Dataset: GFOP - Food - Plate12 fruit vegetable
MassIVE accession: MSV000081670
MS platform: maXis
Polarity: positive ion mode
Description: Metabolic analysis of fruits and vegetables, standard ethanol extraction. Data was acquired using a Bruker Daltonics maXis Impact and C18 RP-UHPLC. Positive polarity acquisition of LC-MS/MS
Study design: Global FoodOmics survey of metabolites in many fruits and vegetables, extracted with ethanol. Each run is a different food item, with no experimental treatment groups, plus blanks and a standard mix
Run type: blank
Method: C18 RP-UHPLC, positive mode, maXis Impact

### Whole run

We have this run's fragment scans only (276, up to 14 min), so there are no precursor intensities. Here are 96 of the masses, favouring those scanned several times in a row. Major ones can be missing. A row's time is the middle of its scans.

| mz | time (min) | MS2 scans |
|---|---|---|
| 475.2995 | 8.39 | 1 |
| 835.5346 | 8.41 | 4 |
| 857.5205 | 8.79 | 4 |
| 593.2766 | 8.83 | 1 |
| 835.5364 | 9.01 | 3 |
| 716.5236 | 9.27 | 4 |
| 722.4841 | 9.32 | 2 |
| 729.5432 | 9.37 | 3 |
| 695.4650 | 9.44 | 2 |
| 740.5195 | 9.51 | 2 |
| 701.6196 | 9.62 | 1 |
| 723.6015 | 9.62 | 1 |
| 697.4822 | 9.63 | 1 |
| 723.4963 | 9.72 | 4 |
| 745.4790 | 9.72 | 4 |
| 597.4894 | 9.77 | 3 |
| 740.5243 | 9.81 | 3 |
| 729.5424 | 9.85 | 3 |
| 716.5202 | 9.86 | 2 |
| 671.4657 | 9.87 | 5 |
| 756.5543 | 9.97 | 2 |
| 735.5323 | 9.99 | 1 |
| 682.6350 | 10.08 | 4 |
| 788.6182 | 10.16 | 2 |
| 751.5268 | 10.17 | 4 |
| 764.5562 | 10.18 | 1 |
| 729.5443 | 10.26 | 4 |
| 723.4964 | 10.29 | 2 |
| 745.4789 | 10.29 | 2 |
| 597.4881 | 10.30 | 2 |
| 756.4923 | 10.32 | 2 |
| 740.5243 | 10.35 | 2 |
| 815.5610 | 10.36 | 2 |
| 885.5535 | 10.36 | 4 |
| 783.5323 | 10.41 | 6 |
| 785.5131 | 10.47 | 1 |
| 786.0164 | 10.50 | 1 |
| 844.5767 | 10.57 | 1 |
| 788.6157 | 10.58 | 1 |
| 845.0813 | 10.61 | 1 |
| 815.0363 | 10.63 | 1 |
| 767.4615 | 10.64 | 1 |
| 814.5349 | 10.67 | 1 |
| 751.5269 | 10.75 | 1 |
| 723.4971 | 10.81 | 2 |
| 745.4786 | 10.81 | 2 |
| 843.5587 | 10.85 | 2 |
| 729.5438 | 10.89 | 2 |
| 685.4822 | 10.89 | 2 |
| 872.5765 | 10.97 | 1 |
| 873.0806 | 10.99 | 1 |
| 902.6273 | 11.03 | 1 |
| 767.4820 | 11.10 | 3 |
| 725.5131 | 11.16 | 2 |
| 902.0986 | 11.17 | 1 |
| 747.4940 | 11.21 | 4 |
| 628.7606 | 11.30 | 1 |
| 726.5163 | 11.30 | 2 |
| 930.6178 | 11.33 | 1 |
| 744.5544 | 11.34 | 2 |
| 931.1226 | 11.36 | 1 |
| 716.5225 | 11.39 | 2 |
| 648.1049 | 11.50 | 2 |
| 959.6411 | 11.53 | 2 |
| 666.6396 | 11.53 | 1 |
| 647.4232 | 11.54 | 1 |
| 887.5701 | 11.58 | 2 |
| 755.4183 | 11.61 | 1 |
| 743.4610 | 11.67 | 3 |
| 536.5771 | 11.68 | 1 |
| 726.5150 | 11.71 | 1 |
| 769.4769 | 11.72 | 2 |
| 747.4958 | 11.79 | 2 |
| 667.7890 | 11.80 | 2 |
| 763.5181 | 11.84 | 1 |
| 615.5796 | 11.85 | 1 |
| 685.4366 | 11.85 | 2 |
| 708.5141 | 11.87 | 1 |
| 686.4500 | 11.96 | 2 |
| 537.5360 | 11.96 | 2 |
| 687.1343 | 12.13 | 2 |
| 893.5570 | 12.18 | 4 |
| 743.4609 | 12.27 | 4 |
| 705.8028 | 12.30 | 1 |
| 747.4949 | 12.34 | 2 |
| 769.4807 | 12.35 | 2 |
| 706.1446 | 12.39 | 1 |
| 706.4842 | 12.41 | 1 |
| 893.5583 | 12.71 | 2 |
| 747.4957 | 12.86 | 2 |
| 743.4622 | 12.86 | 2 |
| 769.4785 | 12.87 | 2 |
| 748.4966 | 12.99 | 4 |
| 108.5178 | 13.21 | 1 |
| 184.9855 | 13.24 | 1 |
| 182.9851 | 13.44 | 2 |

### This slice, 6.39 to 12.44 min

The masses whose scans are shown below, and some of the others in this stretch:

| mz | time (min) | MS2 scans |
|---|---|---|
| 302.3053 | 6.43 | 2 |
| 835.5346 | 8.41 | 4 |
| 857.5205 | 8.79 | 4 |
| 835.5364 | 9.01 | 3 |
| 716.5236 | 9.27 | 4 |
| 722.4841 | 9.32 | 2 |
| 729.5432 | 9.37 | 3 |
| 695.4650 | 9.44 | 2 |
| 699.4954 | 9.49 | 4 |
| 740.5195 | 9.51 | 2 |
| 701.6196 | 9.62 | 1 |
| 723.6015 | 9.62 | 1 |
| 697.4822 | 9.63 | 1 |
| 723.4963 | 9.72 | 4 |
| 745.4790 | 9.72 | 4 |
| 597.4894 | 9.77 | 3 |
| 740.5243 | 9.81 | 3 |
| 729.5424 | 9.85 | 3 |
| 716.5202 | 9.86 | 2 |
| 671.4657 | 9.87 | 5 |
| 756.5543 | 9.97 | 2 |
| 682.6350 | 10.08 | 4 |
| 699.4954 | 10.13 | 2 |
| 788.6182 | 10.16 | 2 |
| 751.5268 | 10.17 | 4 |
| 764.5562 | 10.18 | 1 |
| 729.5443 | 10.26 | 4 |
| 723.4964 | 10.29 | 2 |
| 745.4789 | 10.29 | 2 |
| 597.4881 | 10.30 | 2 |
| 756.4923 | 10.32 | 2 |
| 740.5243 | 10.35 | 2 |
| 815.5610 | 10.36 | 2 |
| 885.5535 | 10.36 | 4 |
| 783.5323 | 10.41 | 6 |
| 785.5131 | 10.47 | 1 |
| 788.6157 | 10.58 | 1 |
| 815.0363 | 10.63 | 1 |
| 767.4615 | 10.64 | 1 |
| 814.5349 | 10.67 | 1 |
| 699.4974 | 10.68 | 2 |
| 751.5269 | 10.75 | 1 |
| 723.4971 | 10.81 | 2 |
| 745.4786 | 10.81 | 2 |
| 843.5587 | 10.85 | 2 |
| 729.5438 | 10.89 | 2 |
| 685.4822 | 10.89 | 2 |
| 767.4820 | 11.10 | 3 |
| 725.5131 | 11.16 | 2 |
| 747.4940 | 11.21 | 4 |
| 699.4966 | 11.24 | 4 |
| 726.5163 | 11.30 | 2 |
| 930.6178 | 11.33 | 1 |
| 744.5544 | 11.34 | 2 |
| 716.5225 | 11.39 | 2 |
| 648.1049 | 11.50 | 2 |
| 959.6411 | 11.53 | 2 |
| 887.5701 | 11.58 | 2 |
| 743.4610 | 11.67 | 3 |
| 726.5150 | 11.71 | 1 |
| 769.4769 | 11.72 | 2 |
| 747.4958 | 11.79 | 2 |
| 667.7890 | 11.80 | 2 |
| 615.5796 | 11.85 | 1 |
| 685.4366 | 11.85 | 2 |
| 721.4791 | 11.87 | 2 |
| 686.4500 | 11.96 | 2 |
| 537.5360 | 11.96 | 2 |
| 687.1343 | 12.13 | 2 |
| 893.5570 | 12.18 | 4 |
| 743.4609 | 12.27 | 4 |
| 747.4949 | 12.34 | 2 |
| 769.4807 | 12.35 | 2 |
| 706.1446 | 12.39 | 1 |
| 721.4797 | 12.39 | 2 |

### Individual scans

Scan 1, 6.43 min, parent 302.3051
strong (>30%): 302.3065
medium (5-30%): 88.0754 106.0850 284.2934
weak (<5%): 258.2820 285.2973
C18H40NO2+; most likely C18H39NO2 as [M+H]+. No structure assigned.
Possible structures (probability): 2,2'-(Tetradecylimino)diethanol, CCCCCCCCCCCCCCN(CCO)CCO as [M+H]+: 7%; stearic acid, CCCCCCCCCCCCCCCCCC(=O)O as [M+NH4]+: 7%; not listed: 86%
Annotated peaks: m/z 88.0754 C4H10NO+; m/z 284.2934 C18H38NO+ (H2O lost); m/z 302.3065 C18H40NO2+ (precursor)

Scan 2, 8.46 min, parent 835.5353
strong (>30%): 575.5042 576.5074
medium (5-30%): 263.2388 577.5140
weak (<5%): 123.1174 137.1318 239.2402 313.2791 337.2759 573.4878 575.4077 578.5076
Tentatively the lipid PI 34:2 (C43H79O13P, [M+H]+).
Annotated peaks: m/z 575.5042 C37H67O4+

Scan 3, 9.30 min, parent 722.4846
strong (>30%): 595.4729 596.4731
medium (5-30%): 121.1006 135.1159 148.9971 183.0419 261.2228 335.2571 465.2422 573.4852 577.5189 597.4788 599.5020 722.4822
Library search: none. Formula: undetermined. By mass alone: 121.1006 C9H13+.

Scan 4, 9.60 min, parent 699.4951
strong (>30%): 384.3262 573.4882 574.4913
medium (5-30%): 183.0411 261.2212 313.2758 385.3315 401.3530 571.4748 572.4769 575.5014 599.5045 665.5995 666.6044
Tentative composition C39H72O8P+. This ion alone may not settle the call.
Annotated peaks: m/z 183.0411 C5H12O5P+; m/z 261.2212 C18H29O+; m/z 313.2758 C19H37O3+; m/z 571.4748 C37H63O4+; m/z 573.4882 C37H65O4+; m/z 575.5014 C37H67O4+; m/z 599.5045 C39H67O4+

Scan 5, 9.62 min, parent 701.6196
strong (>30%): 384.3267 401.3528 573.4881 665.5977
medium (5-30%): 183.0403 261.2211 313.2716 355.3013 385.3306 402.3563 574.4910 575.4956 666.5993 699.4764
Tentative composition C44H81N2O4+.
Possible structures for C44H80N2O4 [M+H]+ (probability): CCCCCCC(O)CCCCCCCCCCC(=O)NCc1cccc(CNC(=O)CCCCCCCCCCC(O)CCCCCC)c1: 14%; CCCCCCC(O)CCCCCCCCCCC(=O)NCc1ccc(CNC(=O)CCCCCCCCCCC(O)CCCCCC)cc1: 8%; not listed: 78%
Annotated peaks: m/z 183.0403 C7H7N2O4+; m/z 261.2211 C18H29O+; m/z 355.3013 C25H39O+; m/z 384.3267 C26H42NO+; m/z 401.3528 C26H45N2O+; m/z 573.4881 C37H65O4+; m/z 665.5977 C44H77N2O2+ (2 H2O lost)

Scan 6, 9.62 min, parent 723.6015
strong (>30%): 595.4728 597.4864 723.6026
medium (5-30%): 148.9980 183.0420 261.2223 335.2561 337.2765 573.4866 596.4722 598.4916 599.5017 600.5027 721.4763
C44H80N2NaO4+; most likely C44H80N2O4 as [M+Na]+. No structure assigned. This ion alone may not settle the call.
Annotated peaks: m/z 183.0420 C10H8NaO2+; m/z 261.2223 C18H29O+; m/z 337.2765 C24H35N+•; m/z 595.4728 C37H64NaO4+; m/z 723.6026 C44H80N2NaO4+ (precursor)

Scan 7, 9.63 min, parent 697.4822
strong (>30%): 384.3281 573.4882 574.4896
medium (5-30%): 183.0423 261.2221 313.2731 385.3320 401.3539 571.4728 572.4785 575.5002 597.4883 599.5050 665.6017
C39H70O8P+; most likely C39H69O8P as [M+H]+. No structure assigned.
Annotated peaks: m/z 183.0423 C5H12O5P+; m/z 261.2221 C18H29O+; m/z 313.2731 C19H37O3+; m/z 571.4728 C37H63O4+; m/z 573.4882 C37H65O4+; m/z 575.5002 C37H67O4+; m/z 597.4883 C39H65O4+; m/z 599.5050 C39H67O4+ (H3PO4 lost)

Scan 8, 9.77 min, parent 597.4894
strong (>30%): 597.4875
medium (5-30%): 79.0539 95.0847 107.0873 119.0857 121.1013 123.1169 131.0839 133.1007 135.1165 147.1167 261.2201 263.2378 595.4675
Tentative composition C39H65O4+.
Annotated peaks: m/z 79.0539 C6H7+; m/z 95.0847 C7H11+; m/z 119.0857 C9H11+; m/z 121.1013 C9H13+; m/z 123.1169 C9H15+; m/z 133.1007 C10H13+; m/z 135.1165 C10H15+; m/z 147.1167 C11H15+; m/z 261.2201 C18H29O+; m/z 263.2378 C18H31O+; m/z 597.4875 C39H65O4+ (precursor)

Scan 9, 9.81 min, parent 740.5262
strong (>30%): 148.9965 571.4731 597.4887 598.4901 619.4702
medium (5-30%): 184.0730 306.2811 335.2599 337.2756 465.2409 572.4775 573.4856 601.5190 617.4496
Tentative composition C41H75NO8P+. Likely class: Glycerophospholipids.
Annotated peaks: m/z 184.0730 C5H15NO4P+; m/z 306.2811 C20H36NO+; m/z 335.2599 C21H35O3+; m/z 337.2756 C21H37O3+; m/z 571.4731 C37H63O4+; m/z 573.4856 C37H65O4+; m/z 601.5190 C39H69O4+; m/z 619.4702 C34H68O7P+

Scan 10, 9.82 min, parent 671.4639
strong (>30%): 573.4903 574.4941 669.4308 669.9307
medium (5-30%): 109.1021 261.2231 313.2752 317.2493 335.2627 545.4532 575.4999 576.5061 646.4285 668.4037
Tentative composition C37H68O8P+. Much of the strong signal is not assigned to this ion.

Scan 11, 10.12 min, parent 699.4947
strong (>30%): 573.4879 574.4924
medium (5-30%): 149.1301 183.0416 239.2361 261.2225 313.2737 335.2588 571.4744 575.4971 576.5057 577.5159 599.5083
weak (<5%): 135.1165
[M+H]+ of C39H71O8P; a weak lead is CCC=CCC=CCC=CCCCCCCCC(=O)OC(COC(=O)CCCCCCCCCCCCCCC)COP(=O)(O)OCC or something close to it. Likely class: Glycerophospholipids.
Annotated peaks: m/z 135.1165 C10H15+; m/z 183.0416 C5H12O5P+; m/z 239.2361 C16H31O+; m/z 261.2225 C18H29O+; m/z 313.2737 C19H37O3+; m/z 335.2588 C21H35O3+; m/z 571.4744 C37H63O4+; m/z 573.4879 C37H65O4+; m/z 577.5159 C37H69O4+

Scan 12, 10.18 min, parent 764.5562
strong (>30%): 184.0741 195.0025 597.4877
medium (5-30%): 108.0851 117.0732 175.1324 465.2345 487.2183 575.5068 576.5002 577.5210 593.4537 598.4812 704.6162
Level 3: PC O-36:6 | C44H78NO7P | [M+H]+.
Annotated peaks: m/z 175.1324 C9H19O3+; m/z 184.0741 C5H15NO4P+; m/z 576.5002 C36H66NO4+; m/z 577.5210 C37H69O4+; m/z 593.4537 C32H66O7P+

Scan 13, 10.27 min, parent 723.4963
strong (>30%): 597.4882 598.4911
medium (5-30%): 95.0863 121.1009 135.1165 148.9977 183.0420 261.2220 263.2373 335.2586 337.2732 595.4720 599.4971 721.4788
C41H72O8P+; most likely C41H71O8P as [M+H]+. No structure assigned.
Possible structures for C41H71O8P [M+H]+ (probability): CCC=CCC=CCC=CCCCCCCCC(=O)OC(COC(=O)CCCCCCCC=CCC=CCCCCC)COP(=O)(O)OCC: 47%; not listed: 53%
Annotated peaks: m/z 95.0863 C7H11+; m/z 121.1009 C9H13+; m/z 135.1165 C10H15+; m/z 183.0420 C5H12O5P+; m/z 261.2220 C18H29O+; m/z 263.2373 C18H31O+; m/z 335.2586 C21H35O3+; m/z 337.2732 C21H37O3+

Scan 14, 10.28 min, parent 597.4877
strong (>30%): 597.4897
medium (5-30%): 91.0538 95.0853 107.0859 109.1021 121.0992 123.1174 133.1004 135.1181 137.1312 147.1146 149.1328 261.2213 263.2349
C39H65O4+; most likely C39H66O5 as [M+H-H2O]+. No structure assigned. Likely class: Glycerolipids.
Annotated peaks: m/z 91.0538 C7H7+; m/z 95.0853 C7H11+; m/z 107.0859 C8H11+; m/z 109.1021 C8H13+; m/z 123.1174 C9H15+; m/z 133.1004 C10H13+; m/z 149.1328 C11H17+; m/z 261.2213 C18H29O+; m/z 597.4897 C39H65O4+ (precursor)

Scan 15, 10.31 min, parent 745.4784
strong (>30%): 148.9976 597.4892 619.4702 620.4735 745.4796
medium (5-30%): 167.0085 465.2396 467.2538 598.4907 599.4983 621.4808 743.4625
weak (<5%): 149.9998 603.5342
Appears at about the same time as scan 13, and together they fit one molecule, C41H71O8P, as [M+H]+ there and [M+Na]+ here. That would make the ion C41H71NaO8P+.
Annotated peaks: m/z 148.9976 C2H7NaO4P+; m/z 167.0085 C2H9NaO5P+; m/z 745.4796 C41H71NaO8P+ (precursor)

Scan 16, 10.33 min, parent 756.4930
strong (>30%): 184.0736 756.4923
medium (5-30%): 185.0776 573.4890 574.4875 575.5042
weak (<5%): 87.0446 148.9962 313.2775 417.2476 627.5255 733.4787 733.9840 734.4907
Probably LPC 36:10, C44H70NO7P, as [M+H]+. A better scan would help confirm this.
Annotated peaks: m/z 184.0736 C5H15NO4P+; m/z 573.4890 C37H65O4+; m/z 575.5042 C37H67O4+; m/z 756.4923 C44H71NO7P+ (precursor)

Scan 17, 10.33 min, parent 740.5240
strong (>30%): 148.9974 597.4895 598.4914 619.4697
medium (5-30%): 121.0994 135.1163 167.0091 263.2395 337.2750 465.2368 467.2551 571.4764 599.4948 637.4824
Elutes with scan 13, and the two masses fit one molecule, C41H71O8P, as [M+H]+ there and [M+NH4]+ here. The ion is then C41H75NO8P+.
Annotated peaks: m/z 135.1163 C10H15+; m/z 337.2750 C21H37O3+; m/z 467.2551 C25H40O6P+; m/z 597.4895 C39H65O4+; m/z 619.4697 C34H68O7P+

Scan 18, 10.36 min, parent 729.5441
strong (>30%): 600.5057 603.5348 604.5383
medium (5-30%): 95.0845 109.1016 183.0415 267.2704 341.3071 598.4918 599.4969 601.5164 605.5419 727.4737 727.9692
[M+H]+ of C41H77O8P; a weak lead is CCCCCC=CCC=CCCCCCCCC(=O)OC(COC(=O)CCCCCCCCCCCCCCCCC)COP(=O)(O)OCC or something close to it.
Annotated peaks: m/z 95.0845 C7H11+; m/z 109.1016 C8H13+; m/z 183.0415 C5H12O5P+; m/z 341.3071 C21H41O3+; m/z 601.5164 C39H69O4+; m/z 603.5348 C39H71O4+

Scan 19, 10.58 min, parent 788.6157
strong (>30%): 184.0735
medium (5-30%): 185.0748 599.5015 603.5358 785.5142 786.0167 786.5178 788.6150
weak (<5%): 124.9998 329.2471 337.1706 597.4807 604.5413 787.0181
[M+H]+ of PC 36:1, C44H86NO8P (rule-based lipid annotation).
Annotated peaks: m/z 184.0735 C5H15NO4P+; m/z 603.5358 C39H71O4+; m/z 788.6150 C44H87NO8P+ (precursor)

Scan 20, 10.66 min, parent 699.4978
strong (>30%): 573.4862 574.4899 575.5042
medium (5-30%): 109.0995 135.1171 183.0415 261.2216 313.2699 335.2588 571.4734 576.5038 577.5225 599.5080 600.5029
[M+H]+ of C39H71O8P; a weak lead is CCC=CCC=CCC=CCCCCCCCC(=O)OC(COC(=O)CCCCCCCCCCCCCCC)COP(=O)(O)OCC or something close to it. Likely class: Glycerophospholipids.
Annotated peaks: m/z 135.1171 C10H15+; m/z 183.0415 C5H12O5P+; m/z 261.2216 C18H29O+; m/z 335.2588 C21H35O3+; m/z 571.4734 C37H63O4+; m/z 573.4862 C37H65O4+; m/z 575.5042 C37H67O4+; m/z 577.5225 C37H69O4+

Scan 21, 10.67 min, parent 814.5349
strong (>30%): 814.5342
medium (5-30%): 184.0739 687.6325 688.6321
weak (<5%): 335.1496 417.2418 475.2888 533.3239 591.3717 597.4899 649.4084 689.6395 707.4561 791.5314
The ion is best explained as C47H77NO8P+.
Annotated peaks: m/z 184.0739 C5H15NO4P+; m/z 597.4899 C39H65O4+; m/z 814.5342 C47H77NO8P+ (precursor)

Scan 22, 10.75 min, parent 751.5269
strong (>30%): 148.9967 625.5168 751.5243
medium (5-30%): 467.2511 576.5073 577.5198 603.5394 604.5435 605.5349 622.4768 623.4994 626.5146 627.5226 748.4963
C41H77NaO8P+; most likely C41H77O8P as [M+Na]+. No structure assigned. Likely class: Glycerophospholipids.
Annotated peaks: m/z 148.9967 C2H7NaO4P+; m/z 467.2511 C23H41NaO6P+; m/z 751.5243 C41H77NaO8P+ (precursor)

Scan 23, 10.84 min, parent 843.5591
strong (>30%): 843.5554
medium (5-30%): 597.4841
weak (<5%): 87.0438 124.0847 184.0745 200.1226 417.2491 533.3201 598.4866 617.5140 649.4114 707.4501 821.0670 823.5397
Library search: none. Formula: undetermined. By mass alone: 87.0438 C4H7O2+.

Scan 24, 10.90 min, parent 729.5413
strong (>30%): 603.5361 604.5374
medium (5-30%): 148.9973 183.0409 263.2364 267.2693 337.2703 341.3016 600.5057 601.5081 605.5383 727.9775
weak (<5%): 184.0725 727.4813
[M+H]+ of C41H77O8P; a weak lead is CCCCCC=CCC=CCCCCCCCC(=O)OC(COC(=O)CCCCCCCCCCCCCCCCC)COP(=O)(O)OCC or something close to it.
Annotated peaks: m/z 183.0409 C5H12O5P+; m/z 263.2364 C18H31O+; m/z 267.2693 C18H35O+; m/z 603.5361 C39H71O4+

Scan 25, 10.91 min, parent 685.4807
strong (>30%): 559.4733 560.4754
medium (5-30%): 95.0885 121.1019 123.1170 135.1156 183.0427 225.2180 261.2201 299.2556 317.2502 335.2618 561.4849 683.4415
[M+H]+ of C38H69O8P; a weak lead is CCC=CCC=CCC=CCCCCCCCC(=O)OC(COC(=O)CCCCCCCCCCCCCC)COP(=O)(O)OCC or something close to it. Likely class: Glycerophospholipids.
Annotated peaks: m/z 121.1019 C9H13+; m/z 123.1170 C9H15+; m/z 183.0427 C5H12O5P+; m/z 261.2201 C18H29O+; m/z 559.4733 C36H63O4+; m/z 561.4849 C36H65O4+

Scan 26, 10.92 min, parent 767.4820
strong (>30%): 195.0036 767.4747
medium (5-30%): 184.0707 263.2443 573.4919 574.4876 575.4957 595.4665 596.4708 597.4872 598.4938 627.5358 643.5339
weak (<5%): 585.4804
Level 4: C40H73O10P | [M+Na]+.
Annotated peaks: m/z 195.0036 C3H9NaO6P+; m/z 627.5358 C39H72NaO4+; m/z 767.4747 C40H73NaO10P+ (precursor)

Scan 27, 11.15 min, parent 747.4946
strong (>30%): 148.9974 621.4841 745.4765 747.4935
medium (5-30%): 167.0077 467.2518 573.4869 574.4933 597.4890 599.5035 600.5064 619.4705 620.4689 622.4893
CCCCCC=CCC=CCCCCCCCC(=O)OCC(COP(=O)(O)OCC)OC(=O)CCCCCCCC=CCC=CCCCCC or a close isomer (C41H73O8P, [M+Na]+). Likely class: Glycerophospholipids.
Possible structures for C41H73O8P [M+Na]+ (probability): CCCCCC=CCC=CCCCCCCCC(=O)OCC(COP(=O)(O)OCC)OC(=O)CCCCCCCC=CCC=CCCCCC: 42%; CCCCCC=CCC=CCC=CCC=CCCCC(=O)OC(COC(=O)CCCCCCCCCCCCCCC)COP(=O)(O)OCC: 9%; CCCCC=CCC=CCCCCCCCC(=O)OCC(COP(=O)(O)OCC)OC(=O)CCCCCCCC=CCC=CCCCCCC: 3%; not listed: 46%
Annotated peaks: m/z 148.9974 C2H7NaO4P+; m/z 167.0077 C2H9NaO5P+; m/z 467.2518 C23H41NaO6P+; m/z 747.4935 C41H73NaO8P+ (precursor)

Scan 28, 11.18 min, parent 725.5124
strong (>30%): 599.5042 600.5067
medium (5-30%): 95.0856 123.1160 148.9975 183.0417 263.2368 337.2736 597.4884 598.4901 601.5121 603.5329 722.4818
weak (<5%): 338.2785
Comes out with scan 27, and the two masses fit one molecule, C41H73O8P, as [M+Na]+ there and [M+H]+ here. That would make the ion C41H74O8P+.
Annotated peaks: m/z 95.0856 C7H11+; m/z 123.1160 C9H15+; m/z 183.0417 C5H12O5P+; m/z 263.2368 C18H31O+; m/z 337.2736 C21H37O3+; m/z 599.5042 C39H67O4+; m/z 603.5329 C39H71O4+

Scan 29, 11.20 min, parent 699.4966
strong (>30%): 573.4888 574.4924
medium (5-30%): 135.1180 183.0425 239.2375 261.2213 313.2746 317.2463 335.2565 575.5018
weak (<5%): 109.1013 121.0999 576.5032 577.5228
[M+H]+ of C39H71O8P; a weak lead is CCC=CCC=CCC=CCCCCCCCC(=O)OC(COC(=O)CCCCCCCCCCCCCCC)COP(=O)(O)OCC or something close to it. Likely class: Glycerophospholipids.
Annotated peaks: m/z 109.1013 C8H13+; m/z 183.0425 C5H12O5P+; m/z 239.2375 C16H31O+; m/z 261.2213 C18H29O+; m/z 313.2746 C19H37O3+; m/z 317.2463 C21H33O2+; m/z 335.2565 C21H35O3+; m/z 573.4888 C37H65O4+; m/z 575.5018 C37H67O4+

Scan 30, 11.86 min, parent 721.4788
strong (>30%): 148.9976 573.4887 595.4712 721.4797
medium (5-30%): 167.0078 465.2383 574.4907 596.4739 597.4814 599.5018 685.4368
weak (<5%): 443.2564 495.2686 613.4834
C39H71NaO8P+; most likely C39H71O8P as [M+Na]+. No structure assigned. Likely class: Glycerophospholipids.
Annotated peaks: m/z 148.9976 C2H7NaO4P+; m/z 167.0078 C2H9NaO5P+; m/z 443.2564 C23H40O6P+; m/z 465.2383 C23H39NaO6P+; m/z 597.4814 C37H66NaO4+; m/z 599.5018 C37H68NaO4+; m/z 721.4797 C39H71NaO8P+ (precursor)

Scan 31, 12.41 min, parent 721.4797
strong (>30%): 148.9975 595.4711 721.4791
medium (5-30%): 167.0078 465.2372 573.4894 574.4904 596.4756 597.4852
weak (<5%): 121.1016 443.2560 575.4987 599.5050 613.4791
C39H71NaO8P+; most likely C39H71O8P as [M+Na]+. No structure assigned. Likely class: Glycerophospholipids.
Annotated peaks: m/z 148.9975 C2H7NaO4P+; m/z 167.0078 C2H9NaO5P+; m/z 465.2372 C23H39NaO6P+; m/z 573.4894 C37H65O4+; m/z 597.4852 C37H66NaO4+; m/z 721.4791 C39H71NaO8P+ (precursor)

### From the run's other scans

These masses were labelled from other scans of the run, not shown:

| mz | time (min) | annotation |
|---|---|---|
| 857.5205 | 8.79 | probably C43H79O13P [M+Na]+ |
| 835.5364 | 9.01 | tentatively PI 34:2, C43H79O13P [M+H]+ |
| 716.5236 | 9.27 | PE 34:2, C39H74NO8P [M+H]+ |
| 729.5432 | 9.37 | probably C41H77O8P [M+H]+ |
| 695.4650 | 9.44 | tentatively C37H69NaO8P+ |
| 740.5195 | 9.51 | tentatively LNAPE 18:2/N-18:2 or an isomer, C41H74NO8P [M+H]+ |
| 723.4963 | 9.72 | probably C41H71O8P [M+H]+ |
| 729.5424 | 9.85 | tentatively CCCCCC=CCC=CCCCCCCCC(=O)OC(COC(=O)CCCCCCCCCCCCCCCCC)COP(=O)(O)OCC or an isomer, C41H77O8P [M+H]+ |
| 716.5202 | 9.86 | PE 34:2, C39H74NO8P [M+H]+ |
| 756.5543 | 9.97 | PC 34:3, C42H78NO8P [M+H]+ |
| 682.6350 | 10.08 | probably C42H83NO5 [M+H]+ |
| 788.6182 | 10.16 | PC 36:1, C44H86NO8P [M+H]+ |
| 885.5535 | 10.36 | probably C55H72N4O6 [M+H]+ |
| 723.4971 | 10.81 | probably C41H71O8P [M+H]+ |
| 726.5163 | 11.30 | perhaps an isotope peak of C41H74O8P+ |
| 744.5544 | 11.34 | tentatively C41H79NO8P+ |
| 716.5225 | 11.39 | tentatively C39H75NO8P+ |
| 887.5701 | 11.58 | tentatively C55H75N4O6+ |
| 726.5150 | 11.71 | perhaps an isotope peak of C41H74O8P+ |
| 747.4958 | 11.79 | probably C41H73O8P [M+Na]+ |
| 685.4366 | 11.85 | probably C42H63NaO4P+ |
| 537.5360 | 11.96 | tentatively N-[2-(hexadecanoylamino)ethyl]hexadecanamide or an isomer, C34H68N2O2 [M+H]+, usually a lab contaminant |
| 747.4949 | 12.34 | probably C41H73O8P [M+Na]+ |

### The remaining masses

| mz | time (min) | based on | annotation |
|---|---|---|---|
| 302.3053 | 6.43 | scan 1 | probably C18H39NO2 [M+H]+ |
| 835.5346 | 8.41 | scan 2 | tentatively PI 34:2, C43H79O13P [M+H]+ |
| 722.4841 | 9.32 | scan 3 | unknown |
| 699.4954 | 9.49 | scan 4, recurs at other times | tentatively C39H72O8P+ (perhaps background, or a peak's tail) |
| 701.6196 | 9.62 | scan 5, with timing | probably [M+H]+ of the molecule that gives 723.6015 (C44H80N2O4) |
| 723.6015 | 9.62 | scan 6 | probably C44H80N2O4 [M+Na]+ |
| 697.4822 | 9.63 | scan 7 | probably C39H69O8P [M+H]+ |
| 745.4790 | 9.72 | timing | probably [M+Na]+ of the molecule that gives 723.4963 (C41H71O8P) |
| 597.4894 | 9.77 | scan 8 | tentatively C39H65O4+ |
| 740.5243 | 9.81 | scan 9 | tentatively C41H75NO8P+ |
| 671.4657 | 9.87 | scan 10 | tentatively C37H68O8P+ (the spectrum may be mixed) |
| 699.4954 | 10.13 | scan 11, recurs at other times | tentatively CCC=CCC=CCC=CCCCCCCCC(=O)OC(COC(=O)CCCCCCCCCCCCCCC)COP(=O)(O)OCC or an isomer, C39H71O8P [M+H]+ (perhaps background, or a peak's tail) |
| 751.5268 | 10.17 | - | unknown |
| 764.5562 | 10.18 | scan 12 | PC O-36:6, C44H78NO7P [M+H]+ |
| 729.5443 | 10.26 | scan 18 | tentatively CCCCCC=CCC=CCCCCCCCC(=O)OC(COC(=O)CCCCCCCCCCCCCCCCC)COP(=O)(O)OCC or an isomer, C41H77O8P [M+H]+ |
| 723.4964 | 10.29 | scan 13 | probably C41H71O8P [M+H]+ |
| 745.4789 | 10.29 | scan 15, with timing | probably [M+Na]+ of the molecule that gives 723.4964 (C41H71O8P) |
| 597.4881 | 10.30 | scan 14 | probably C39H66O5 [M+H-H2O]+ |
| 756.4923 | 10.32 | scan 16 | likely LPC 36:10, C44H70NO7P [M+H]+ |
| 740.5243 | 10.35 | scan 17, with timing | probably [M+NH4]+ of the molecule that gives 723.4964 (C41H71O8P) |
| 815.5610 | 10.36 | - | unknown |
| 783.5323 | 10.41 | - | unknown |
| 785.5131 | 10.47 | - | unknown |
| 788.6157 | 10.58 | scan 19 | PC 36:1, C44H86NO8P [M+H]+ |
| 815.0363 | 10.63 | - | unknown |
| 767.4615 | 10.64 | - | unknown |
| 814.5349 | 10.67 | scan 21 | C47H77NO8P+ |
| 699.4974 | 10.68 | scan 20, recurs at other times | tentatively CCC=CCC=CCC=CCCCCCCCC(=O)OC(COC(=O)CCCCCCCCCCCCCCC)COP(=O)(O)OCC or an isomer, C39H71O8P [M+H]+ (perhaps background, or a peak's tail) |
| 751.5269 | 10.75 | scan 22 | probably C41H77O8P [M+Na]+ |
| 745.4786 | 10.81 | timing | probably [M+Na]+ of the molecule that gives 723.4971 (C41H71O8P) |
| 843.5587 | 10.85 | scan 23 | unknown |
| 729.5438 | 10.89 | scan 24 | tentatively CCCCCC=CCC=CCCCCCCCC(=O)OC(COC(=O)CCCCCCCCCCCCCCCCC)COP(=O)(O)OCC or an isomer, C41H77O8P [M+H]+ |
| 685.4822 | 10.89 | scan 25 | tentatively CCC=CCC=CCC=CCCCCCCCC(=O)OC(COC(=O)CCCCCCCCCCCCCC)COP(=O)(O)OCC or an isomer, C38H69O8P [M+H]+ |
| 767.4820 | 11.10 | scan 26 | probably C40H73O10P [M+Na]+ |
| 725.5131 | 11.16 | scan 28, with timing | probably [M+H]+ of the molecule that gives 747.4940 (C41H73O8P) |
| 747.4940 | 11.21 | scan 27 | CCCCCC=CCC=CCCCCCCCC(=O)OCC(COP(=O)(O)OCC)OC(=O)CCCCCCCC=CCC=CCCCCC or an isomer, C41H73O8P [M+Na]+ |
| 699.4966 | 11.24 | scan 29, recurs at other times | tentatively CCC=CCC=CCC=CCCCCCCCC(=O)OC(COC(=O)CCCCCCCCCCCCCCC)COP(=O)(O)OCC or an isomer, C39H71O8P [M+H]+ (perhaps background, or a peak's tail) |
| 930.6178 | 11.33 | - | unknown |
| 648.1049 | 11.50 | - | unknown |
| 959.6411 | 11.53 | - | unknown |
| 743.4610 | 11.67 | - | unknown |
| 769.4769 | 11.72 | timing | probably [M+2Na-H]+ of the molecule that gives 747.4958 (C41H73O8P) |
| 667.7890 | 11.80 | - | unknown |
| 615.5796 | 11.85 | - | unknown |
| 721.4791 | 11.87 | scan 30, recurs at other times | probably C39H71O8P [M+Na]+ (perhaps background, or a peak's tail) |
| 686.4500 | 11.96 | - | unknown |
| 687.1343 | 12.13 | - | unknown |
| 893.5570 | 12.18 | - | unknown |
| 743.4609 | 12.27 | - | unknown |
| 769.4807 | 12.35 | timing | probably [M+2Na-H]+ of the molecule that gives 747.4949 (C41H73O8P) |
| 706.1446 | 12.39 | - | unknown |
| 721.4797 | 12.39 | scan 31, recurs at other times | probably C39H71O8P [M+Na]+ (perhaps background, or a peak's tail) |

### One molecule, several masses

- At 9.62 min, 2 masses probably come from one molecule, C44H80N2O4: 723.6015 [M+Na]+ and 701.6196 [M+H]+.
- At 9.72 min, 2 masses probably come from one molecule, C41H71O8P: 723.4963 [M+H]+ and 745.4790 [M+Na]+.
- At 10.29 min, 3 masses probably come from one molecule, C41H71O8P: 723.4964 [M+H]+, 745.4789 [M+Na]+ and 740.5243 [M+NH4]+.
- At 10.81 min, 2 masses probably come from one molecule, C41H71O8P: 723.4971 [M+H]+ and 745.4786 [M+Na]+.
- At 11.21 min, 2 masses probably come from one molecule, CCCCCC=CCC=CCCCCCCCC(=O)OCC(COP(=O)(O)OCC)OC(=O)CCCCCCCC=CCC=CCCCCC or an isomer (C41H73O8P): 747.4940 [M+Na]+ and 725.5131 [M+H]+.
- At 11.79 min, 2 masses probably come from one molecule, C41H73O8P: 747.4958 [M+Na]+ and 769.4769 [M+2Na-H]+.
- At 12.34 min, 2 masses probably come from one molecule, C41H73O8P: 747.4949 [M+Na]+ and 769.4807 [M+2Na-H]+.